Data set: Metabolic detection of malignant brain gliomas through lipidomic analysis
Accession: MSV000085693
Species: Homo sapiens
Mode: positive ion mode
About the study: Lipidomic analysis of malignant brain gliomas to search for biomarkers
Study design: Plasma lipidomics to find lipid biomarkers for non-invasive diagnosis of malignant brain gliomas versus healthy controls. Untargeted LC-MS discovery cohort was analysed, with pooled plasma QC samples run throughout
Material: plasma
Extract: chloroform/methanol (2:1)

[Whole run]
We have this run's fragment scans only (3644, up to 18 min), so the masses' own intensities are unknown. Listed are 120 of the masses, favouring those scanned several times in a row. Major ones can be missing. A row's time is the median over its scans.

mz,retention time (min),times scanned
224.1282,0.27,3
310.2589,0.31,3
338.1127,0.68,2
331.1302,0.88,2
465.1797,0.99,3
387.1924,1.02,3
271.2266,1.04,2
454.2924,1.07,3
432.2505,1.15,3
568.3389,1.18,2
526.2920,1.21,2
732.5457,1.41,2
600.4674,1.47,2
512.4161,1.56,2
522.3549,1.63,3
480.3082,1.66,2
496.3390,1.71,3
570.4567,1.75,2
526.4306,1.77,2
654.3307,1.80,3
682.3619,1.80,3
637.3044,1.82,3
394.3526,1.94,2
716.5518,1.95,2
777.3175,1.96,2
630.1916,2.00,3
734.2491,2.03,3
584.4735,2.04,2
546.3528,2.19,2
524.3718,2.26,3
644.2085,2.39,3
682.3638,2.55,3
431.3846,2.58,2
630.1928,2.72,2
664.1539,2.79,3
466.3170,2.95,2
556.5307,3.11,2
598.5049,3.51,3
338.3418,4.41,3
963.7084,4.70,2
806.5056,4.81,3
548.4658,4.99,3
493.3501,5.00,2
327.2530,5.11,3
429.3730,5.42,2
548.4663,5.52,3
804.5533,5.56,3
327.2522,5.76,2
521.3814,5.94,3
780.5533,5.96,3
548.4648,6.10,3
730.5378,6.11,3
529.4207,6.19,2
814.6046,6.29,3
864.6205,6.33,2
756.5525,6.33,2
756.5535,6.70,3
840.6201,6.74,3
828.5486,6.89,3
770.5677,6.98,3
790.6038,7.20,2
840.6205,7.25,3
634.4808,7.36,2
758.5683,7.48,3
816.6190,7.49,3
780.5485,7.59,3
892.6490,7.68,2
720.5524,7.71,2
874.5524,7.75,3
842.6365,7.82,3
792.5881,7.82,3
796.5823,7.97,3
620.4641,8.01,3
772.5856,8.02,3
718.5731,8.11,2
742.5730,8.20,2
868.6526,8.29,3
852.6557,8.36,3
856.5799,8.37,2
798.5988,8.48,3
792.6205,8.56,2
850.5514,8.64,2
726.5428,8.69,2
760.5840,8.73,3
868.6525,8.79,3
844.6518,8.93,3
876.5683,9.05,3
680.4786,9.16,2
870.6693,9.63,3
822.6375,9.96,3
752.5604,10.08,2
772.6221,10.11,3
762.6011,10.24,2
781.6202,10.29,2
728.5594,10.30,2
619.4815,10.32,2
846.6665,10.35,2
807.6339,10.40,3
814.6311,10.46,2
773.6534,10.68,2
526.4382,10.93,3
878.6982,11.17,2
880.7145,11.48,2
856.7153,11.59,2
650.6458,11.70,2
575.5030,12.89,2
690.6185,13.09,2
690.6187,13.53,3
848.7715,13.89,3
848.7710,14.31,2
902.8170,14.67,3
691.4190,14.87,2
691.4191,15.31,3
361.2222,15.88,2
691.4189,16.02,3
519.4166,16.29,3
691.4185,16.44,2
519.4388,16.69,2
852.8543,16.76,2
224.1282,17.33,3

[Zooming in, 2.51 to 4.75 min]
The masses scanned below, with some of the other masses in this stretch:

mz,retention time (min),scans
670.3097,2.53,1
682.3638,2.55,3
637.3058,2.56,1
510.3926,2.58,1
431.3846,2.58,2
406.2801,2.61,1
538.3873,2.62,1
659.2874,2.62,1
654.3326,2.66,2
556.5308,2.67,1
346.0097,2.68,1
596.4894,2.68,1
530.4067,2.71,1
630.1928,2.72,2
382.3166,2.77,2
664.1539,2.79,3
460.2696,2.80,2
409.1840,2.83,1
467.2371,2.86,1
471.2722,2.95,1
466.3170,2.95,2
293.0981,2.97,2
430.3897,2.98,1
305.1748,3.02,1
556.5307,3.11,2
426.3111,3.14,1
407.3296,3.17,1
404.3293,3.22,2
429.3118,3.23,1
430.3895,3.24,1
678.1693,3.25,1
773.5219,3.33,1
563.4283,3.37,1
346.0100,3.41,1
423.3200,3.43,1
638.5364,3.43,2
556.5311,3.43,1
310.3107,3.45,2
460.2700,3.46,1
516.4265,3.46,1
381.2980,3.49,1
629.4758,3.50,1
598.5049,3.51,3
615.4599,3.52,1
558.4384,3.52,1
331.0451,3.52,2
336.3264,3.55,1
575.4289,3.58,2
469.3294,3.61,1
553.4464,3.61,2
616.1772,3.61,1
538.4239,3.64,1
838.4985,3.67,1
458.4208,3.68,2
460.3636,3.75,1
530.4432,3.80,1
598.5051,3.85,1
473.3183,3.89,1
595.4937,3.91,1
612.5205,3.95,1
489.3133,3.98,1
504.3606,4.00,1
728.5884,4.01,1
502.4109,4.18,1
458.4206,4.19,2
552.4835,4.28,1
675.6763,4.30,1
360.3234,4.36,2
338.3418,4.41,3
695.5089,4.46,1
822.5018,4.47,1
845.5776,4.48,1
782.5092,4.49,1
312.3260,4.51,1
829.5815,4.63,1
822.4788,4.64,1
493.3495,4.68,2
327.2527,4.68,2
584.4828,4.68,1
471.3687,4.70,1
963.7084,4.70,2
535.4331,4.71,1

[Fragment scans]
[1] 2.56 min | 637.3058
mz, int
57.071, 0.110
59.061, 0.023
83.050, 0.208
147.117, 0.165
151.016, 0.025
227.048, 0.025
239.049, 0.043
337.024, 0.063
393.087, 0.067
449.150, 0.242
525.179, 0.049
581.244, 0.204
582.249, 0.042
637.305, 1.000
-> Best ion formula, uncertain: C33H51O8P2+.
Fragment ions: 637.305 = C33H51O8P2+ precursor | 581.244 = C29H43O8P2+ | 449.150 = C19H31O8P2+ | 393.087 = C15H23O8P2+ | 227.048 = C10H12O4P+ | 151.016 = C4H8O4P+ | 147.117 = C11H15+ | 83.050 = C5H7O+ | 57.071 = C4H9+

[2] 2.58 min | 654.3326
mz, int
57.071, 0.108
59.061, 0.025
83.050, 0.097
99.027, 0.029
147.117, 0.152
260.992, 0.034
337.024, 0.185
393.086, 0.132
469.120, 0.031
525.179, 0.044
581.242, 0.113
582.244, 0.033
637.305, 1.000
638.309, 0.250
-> [M+NH4]+ of C33H50O8P2; best candidate, uncertain: CC(C)(C)c1ccc(OP2(=O)OCC3(CO2)COP(=O)(Oc2ccc(C(C)(C)C)cc2C(C)(C)C)OC3)c(C(C)(C)C)c1.
Fragment ions: 637.305 = C33H51O8P2+ | 581.242 = C29H43O8P2+ | 525.179 = C25H35O8P2+ | 393.086 = C15H23O8P2+ | 147.117 = C11H15+ | 83.050 = C5H7O+ | 57.071 = C4H9+
Candidates for C33H50O8P2 [M+NH4]+, with the chance of each: CC(C)(C)c1ccc(OP2(=O)OCC3(CO2)COP(=O)(Oc2ccc(C(C)(C)C)cc2C(C)(C)C)OC3)c(C(C)(C)C)c1, p=0.63 | other, p=0.37

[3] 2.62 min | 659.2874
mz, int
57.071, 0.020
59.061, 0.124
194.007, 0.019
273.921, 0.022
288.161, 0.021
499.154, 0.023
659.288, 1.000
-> Comes out with scan 2, and together they fit one molecule, C33H50O8P2, as [M+NH4]+ there and [M+Na]+ here. The ion is then C33H50NaO8P2+.

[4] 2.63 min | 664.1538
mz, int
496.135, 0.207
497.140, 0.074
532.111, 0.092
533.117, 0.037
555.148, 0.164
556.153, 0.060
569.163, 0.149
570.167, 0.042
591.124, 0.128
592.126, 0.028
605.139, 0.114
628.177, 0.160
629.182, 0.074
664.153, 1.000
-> Neutral losses: HCl to 628.177, C5H8O4 to 532.111.

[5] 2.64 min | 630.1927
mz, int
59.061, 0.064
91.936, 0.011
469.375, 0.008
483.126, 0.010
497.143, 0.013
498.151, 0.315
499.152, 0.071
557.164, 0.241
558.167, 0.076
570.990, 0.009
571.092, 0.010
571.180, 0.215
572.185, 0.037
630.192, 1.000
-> Neutral losses: C5H8O4 to 498.151. By mass alone: 59.061 C2H7N2+.

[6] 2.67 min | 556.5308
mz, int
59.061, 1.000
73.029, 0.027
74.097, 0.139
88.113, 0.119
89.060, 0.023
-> By mass alone: 88.113 C5H14N+, 74.097 C4H12N+, 59.061 C2H7N2+.

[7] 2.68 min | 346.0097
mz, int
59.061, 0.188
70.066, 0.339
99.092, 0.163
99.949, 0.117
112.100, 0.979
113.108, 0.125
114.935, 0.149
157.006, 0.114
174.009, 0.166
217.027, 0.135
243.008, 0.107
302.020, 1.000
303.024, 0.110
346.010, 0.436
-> Likely iron adduct ion: FeC10H14N2O8+.

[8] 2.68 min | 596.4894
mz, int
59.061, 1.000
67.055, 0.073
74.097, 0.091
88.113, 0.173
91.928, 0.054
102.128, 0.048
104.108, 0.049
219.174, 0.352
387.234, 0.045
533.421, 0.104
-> By mass alone: 88.113 C5H14N+, 74.097 C4H12N+, 67.055 C5H7+, 59.061 C2H7N2+.

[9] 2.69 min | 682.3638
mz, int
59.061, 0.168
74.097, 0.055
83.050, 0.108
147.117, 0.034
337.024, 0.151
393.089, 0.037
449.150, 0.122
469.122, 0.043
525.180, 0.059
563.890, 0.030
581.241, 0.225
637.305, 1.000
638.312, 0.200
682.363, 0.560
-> By mass alone: 83.050 C5H7O+, 74.097 C4H12N+, 59.061 C2H7N2+.

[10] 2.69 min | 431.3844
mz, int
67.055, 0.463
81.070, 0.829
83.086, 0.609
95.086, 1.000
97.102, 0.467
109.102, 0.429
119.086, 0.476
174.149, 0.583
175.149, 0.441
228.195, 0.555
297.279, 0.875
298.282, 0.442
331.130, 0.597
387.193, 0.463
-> By mass alone: 119.086 C9H11+, 109.102 C8H13+, 97.102 C7H13+, 95.086 C7H11+, 83.086 C6H11+, 81.070 C6H9+, 67.055 C5H7+. Candidate ion formulas, none certain: C24H51N2O4+, score 0.47.

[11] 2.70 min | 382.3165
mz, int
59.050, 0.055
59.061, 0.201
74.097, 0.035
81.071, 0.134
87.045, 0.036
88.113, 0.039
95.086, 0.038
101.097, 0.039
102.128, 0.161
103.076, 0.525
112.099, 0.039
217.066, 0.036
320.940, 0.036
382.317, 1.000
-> By mass alone: 102.128 C6H16N+, 95.086 C7H11+, 88.113 C5H14N+, 87.045 C4H7O2+, 81.071 C6H9+, 74.097 C4H12N+, 59.061 C2H7N2+, 59.050 C3H7O+. Candidate ion formulas, none certain: C20H40N5O2+, score 0.18.

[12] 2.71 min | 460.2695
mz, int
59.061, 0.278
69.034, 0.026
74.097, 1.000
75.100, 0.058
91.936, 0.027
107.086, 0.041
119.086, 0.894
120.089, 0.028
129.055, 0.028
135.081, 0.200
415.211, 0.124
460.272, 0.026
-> By mass alone: 119.086 C9H11+, 74.097 C4H12N+, 59.061 C2H7N2+. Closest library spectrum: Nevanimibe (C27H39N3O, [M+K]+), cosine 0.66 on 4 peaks; too weak to name it.

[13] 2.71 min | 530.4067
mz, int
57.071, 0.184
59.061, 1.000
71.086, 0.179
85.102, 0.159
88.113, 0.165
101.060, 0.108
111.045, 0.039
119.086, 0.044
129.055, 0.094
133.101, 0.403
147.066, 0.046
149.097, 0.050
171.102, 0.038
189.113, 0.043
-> By mass alone: 133.101 C10H13+, 88.113 C5H14N+, 85.102 C6H13+, 71.086 C5H11+, 59.061 C2H7N2+, 57.071 C4H9+.

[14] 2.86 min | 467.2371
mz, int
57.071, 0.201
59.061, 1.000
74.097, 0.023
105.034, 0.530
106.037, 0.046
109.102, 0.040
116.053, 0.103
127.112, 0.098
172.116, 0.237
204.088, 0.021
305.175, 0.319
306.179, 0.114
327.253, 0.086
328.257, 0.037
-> By mass alone: 59.061 C2H7N2+, 57.071 C4H9+.

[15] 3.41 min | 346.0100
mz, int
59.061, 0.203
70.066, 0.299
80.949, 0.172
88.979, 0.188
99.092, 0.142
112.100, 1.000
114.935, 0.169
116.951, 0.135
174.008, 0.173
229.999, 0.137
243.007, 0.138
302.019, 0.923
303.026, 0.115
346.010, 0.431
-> Likely iron adduct ion: FeC10H14N2O8+.

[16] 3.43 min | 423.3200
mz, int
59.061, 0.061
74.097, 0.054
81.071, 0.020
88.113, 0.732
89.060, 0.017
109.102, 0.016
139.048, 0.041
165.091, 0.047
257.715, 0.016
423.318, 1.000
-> By mass alone: 88.113 C5H14N+, 74.097 C4H12N+, 59.061 C2H7N2+. Candidate ion formulas, none certain: C24H43N2O4+, score 0.31.

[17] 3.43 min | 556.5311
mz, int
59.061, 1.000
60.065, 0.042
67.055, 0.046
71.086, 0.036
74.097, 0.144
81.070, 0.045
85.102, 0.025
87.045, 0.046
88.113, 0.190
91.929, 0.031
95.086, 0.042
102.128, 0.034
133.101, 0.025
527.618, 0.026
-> By mass alone: 88.113 C5H14N+, 74.097 C4H12N+, 59.061 C2H7N2+.

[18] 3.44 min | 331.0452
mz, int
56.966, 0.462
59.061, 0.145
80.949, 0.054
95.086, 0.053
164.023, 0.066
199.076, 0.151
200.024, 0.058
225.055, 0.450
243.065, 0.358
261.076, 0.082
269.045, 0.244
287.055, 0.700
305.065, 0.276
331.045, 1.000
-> By mass alone: 95.086 C7H11+, 59.061 C2H7N2+.

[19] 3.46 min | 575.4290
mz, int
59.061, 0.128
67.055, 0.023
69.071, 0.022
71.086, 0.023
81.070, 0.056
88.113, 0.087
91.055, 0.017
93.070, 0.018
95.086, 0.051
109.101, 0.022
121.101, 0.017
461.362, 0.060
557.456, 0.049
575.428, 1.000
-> By mass alone: 121.101 C9H13+, 109.101 C8H13+, 95.086 C7H11+, 93.070 C7H9+, 91.055 C7H7+, 88.113 C5H14N+, 81.070 C6H9+, 71.086 C5H11+, 69.071 C5H9+, 67.055 C5H7+, 59.061 C2H7N2+.

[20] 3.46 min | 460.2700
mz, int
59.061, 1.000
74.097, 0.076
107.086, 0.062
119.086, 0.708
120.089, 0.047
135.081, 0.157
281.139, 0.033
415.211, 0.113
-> By mass alone: 119.086 C9H11+, 107.086 C8H11+, 74.097 C4H12N+, 59.061 C2H7N2+. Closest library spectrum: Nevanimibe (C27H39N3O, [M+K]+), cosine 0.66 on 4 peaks; too weak to name it.

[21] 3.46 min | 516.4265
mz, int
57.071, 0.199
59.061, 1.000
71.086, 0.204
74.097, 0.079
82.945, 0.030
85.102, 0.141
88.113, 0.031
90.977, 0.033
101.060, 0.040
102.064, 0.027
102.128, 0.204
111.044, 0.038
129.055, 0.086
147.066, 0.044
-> Ion formula C29H58NO6+; adduct and structure open. This scan alone may not settle the call. Some main peaks are unassigned, so the spectrum may be mixed.

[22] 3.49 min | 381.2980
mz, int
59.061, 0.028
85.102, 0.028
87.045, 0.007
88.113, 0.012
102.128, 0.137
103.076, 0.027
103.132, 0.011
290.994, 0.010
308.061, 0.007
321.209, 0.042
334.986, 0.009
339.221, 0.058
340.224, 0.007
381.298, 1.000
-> Ion formula C21H42NaO4+; adduct and structure open. Another ion of the same compound would help confirm this.

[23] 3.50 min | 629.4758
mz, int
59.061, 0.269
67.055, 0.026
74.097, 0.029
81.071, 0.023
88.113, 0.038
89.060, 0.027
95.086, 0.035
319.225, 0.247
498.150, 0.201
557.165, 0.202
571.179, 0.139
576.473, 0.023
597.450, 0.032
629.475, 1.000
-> Best ion formula, uncertain: C37H66NaO6+. This spectrum alone may not be enough to confirm it.

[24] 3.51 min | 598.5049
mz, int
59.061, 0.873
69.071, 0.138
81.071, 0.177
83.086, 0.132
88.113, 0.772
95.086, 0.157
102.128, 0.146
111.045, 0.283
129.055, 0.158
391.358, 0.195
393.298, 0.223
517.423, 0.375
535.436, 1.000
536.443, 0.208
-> Best ion formula, uncertain: C35H68NO6+.
Fragment ions: 536.443 = C33H60O5+• | 535.436 = C33H59O5+ | 391.358 = C26H47O2+ | 129.055 = C6H9O3+ | 111.045 = C6H7O2+ | 95.086 = C7H11+ | 83.086 = C6H11+ | 81.071 = C6H9+ | 69.071 = C5H9+

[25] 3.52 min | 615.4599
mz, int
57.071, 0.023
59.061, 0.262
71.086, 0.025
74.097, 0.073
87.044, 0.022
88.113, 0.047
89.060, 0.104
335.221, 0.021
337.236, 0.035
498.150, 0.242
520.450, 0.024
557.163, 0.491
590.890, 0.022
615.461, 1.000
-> Best ion formula, uncertain: C36H64NaO6+. This scan alone may not settle the call.

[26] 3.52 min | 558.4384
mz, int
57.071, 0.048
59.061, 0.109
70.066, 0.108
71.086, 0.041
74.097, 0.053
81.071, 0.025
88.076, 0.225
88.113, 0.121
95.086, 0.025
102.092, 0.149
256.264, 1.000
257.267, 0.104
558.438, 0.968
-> Best ion formula, uncertain: C31H60NO7+. Class: Glycerolipids. This scan alone may not settle the call.
Fragment ions: 558.438 = C31H60NO7+ precursor | 256.264 = C16H34NO+ | 71.086 = C5H11+ | 57.071 = C4H9+

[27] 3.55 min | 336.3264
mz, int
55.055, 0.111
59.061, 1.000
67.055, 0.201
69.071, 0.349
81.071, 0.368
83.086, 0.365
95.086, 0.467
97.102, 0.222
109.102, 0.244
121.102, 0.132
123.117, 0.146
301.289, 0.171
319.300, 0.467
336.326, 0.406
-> Ion formula C22H42NO+; adduct and structure open. This scan alone may not settle the call.
Fragment ions: 336.326 = C22H42NO+ precursor | 319.300 = C22H39O+ | 301.289 = C22H37+ | 123.117 = C9H15+ | 121.102 = C9H13+ | 109.102 = C8H13+ | 97.102 = C7H13+ | 95.086 = C7H11+ | 83.086 = C6H11+ | 81.071 = C6H9+ | 69.071 = C5H9+ | 67.055 = C5H7+ | 55.055 = C4H7+

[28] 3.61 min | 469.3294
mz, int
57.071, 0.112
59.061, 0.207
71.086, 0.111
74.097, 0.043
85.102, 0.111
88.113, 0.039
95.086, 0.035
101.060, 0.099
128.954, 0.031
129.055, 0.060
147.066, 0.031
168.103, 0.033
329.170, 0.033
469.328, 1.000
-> Best ion formula, uncertain: C28H46NaO4+. Another ion of the same compound would help confirm this.
Fragment ions: 469.328 = C28H46NaO4+ precursor | 147.066 = C6H11O4+ | 129.055 = C6H9O3+ | 101.060 = C5H9O2+ | 95.086 = C7H11+ | 85.102 = C6H13+ | 71.086 = C5H11+ | 57.071 = C4H9+

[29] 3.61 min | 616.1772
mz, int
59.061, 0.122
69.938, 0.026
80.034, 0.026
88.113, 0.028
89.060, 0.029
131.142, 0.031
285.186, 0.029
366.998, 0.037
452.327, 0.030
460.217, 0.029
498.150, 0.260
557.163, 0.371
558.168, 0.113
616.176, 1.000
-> By mass alone: 89.060 C4H9O2+, 88.113 C5H14N+, 59.061 C2H7N2+.

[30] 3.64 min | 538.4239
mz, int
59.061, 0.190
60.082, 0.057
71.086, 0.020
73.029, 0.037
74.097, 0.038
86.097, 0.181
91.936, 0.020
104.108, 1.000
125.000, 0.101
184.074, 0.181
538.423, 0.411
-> Likely formula C28H60NO6P ([M+H]+, ion C28H61NO6P+). Class: Glycerophospholipids.
Fragment ions: 538.423 = C28H61NO6P+ precursor | 184.074 = C5H15NO4P+ | 125.000 = C2H6O4P+ | 104.108 = C5H14NO+ | 86.097 = C5H12N+ | 60.082 = C3H10N+

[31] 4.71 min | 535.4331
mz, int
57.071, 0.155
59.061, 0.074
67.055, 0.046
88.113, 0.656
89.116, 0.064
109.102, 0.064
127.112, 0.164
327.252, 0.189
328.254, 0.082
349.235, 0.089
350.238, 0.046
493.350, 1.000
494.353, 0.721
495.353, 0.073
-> By mass alone: 109.102 C8H13+, 88.113 C5H14N+, 59.061 C2H7N2+, 57.071 C4H9+.

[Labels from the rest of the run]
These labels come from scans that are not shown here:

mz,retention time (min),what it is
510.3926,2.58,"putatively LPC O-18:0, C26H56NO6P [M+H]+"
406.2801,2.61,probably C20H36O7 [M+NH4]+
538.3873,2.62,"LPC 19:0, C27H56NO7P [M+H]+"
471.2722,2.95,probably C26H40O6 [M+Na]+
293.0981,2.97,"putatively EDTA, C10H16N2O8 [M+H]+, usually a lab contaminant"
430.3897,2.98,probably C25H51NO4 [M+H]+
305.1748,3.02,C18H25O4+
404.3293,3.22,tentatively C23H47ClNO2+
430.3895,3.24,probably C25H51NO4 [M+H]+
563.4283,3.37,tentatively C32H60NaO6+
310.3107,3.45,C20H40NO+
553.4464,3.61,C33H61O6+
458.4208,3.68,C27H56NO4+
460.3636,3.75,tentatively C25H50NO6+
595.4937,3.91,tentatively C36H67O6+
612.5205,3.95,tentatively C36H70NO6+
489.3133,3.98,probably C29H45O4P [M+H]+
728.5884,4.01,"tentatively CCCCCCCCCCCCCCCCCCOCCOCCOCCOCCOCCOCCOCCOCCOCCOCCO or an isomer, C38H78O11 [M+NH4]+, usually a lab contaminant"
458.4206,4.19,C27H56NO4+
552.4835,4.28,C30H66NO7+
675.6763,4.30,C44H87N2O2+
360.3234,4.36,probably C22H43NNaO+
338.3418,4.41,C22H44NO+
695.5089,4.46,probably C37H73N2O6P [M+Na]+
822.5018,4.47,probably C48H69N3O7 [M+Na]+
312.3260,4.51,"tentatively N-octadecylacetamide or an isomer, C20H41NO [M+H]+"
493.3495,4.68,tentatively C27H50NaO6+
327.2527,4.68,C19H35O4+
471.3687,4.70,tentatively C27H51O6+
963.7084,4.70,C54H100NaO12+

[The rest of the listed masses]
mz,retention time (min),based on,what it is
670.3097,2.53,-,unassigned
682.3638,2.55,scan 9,unassigned
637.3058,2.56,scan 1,tentatively C33H51O8P2+
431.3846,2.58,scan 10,unassigned
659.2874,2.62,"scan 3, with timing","probably [M+Na]+ of the molecule that gives 654.3326 (C33H50O8P2), usually a lab contaminant"
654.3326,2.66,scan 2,"tentatively CC(C)(C)c1ccc(OP2(=O)OCC3(CO2)COP(=O)(Oc2ccc(C(C)(C)C)cc2C(C)(C)C)OC3)c(C(C)(C)C)c1, C33H50O8P2 [M+NH4]+, usually a lab contaminant"
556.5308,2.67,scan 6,unassigned
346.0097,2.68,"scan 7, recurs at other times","probably an iron adduct ion (perhaps background, or a peak's tail)"
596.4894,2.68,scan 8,unassigned
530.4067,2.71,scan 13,unassigned
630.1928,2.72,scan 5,unassigned
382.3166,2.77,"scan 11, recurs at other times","unassigned (perhaps background, or a peak's tail)"
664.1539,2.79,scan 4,unassigned
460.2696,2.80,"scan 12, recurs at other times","unassigned (perhaps background, or a peak's tail)"
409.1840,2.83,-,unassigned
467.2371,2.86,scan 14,unassigned
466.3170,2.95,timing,probably [M+NH4]+ of the molecule that gives 471.2722 (C26H40O6)
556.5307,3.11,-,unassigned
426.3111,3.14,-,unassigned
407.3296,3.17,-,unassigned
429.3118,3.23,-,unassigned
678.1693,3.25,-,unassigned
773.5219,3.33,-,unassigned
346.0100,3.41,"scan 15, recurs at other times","probably an iron adduct ion (perhaps background, or a peak's tail)"
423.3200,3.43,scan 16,unassigned
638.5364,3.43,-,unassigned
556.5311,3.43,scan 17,unassigned
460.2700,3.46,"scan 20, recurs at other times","unassigned (perhaps background, or a peak's tail)"
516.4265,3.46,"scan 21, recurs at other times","probably C29H58NO6+ (the spectrum may be mixed) (perhaps background, or a peak's tail)"
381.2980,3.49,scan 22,probably C21H42NaO4+
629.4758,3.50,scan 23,tentatively C37H66NaO6+
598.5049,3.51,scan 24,tentatively C35H68NO6+
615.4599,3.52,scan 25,tentatively C36H64NaO6+
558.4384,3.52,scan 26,tentatively C31H60NO7+
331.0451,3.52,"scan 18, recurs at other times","unassigned (perhaps background, or a peak's tail)"
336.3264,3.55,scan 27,probably C22H42NO+
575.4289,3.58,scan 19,unassigned
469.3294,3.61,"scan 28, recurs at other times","tentatively C28H46NaO4+ (perhaps background, or a peak's tail)"
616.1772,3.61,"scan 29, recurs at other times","unassigned (perhaps background, or a peak's tail)"
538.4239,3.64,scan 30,probably C28H60NO6P [M+H]+
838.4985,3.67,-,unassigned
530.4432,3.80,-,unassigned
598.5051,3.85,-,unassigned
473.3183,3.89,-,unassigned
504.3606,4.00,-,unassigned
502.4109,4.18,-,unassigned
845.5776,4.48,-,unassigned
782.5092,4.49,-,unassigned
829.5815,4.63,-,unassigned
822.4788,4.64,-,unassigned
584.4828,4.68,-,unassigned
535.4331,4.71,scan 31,unassigned

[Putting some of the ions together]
- At 2.66 min, 2 masses probably come from one molecule, tentatively CC(C)(C)c1ccc(OP2(=O)OCC3(CO2)COP(=O)(Oc2ccc(C(C)(C)C)cc2C(C)(C)C)OC3)c(C(C)(C)C)c1 (C33H50O8P2), usually a lab contaminant: 654.3326 [M+NH4]+ and 659.2874 [M+Na]+.
- At 2.95 min, 2 masses probably come from one molecule, C26H40O6: 471.2722 [M+Na]+ and 466.3170 [M+NH4]+.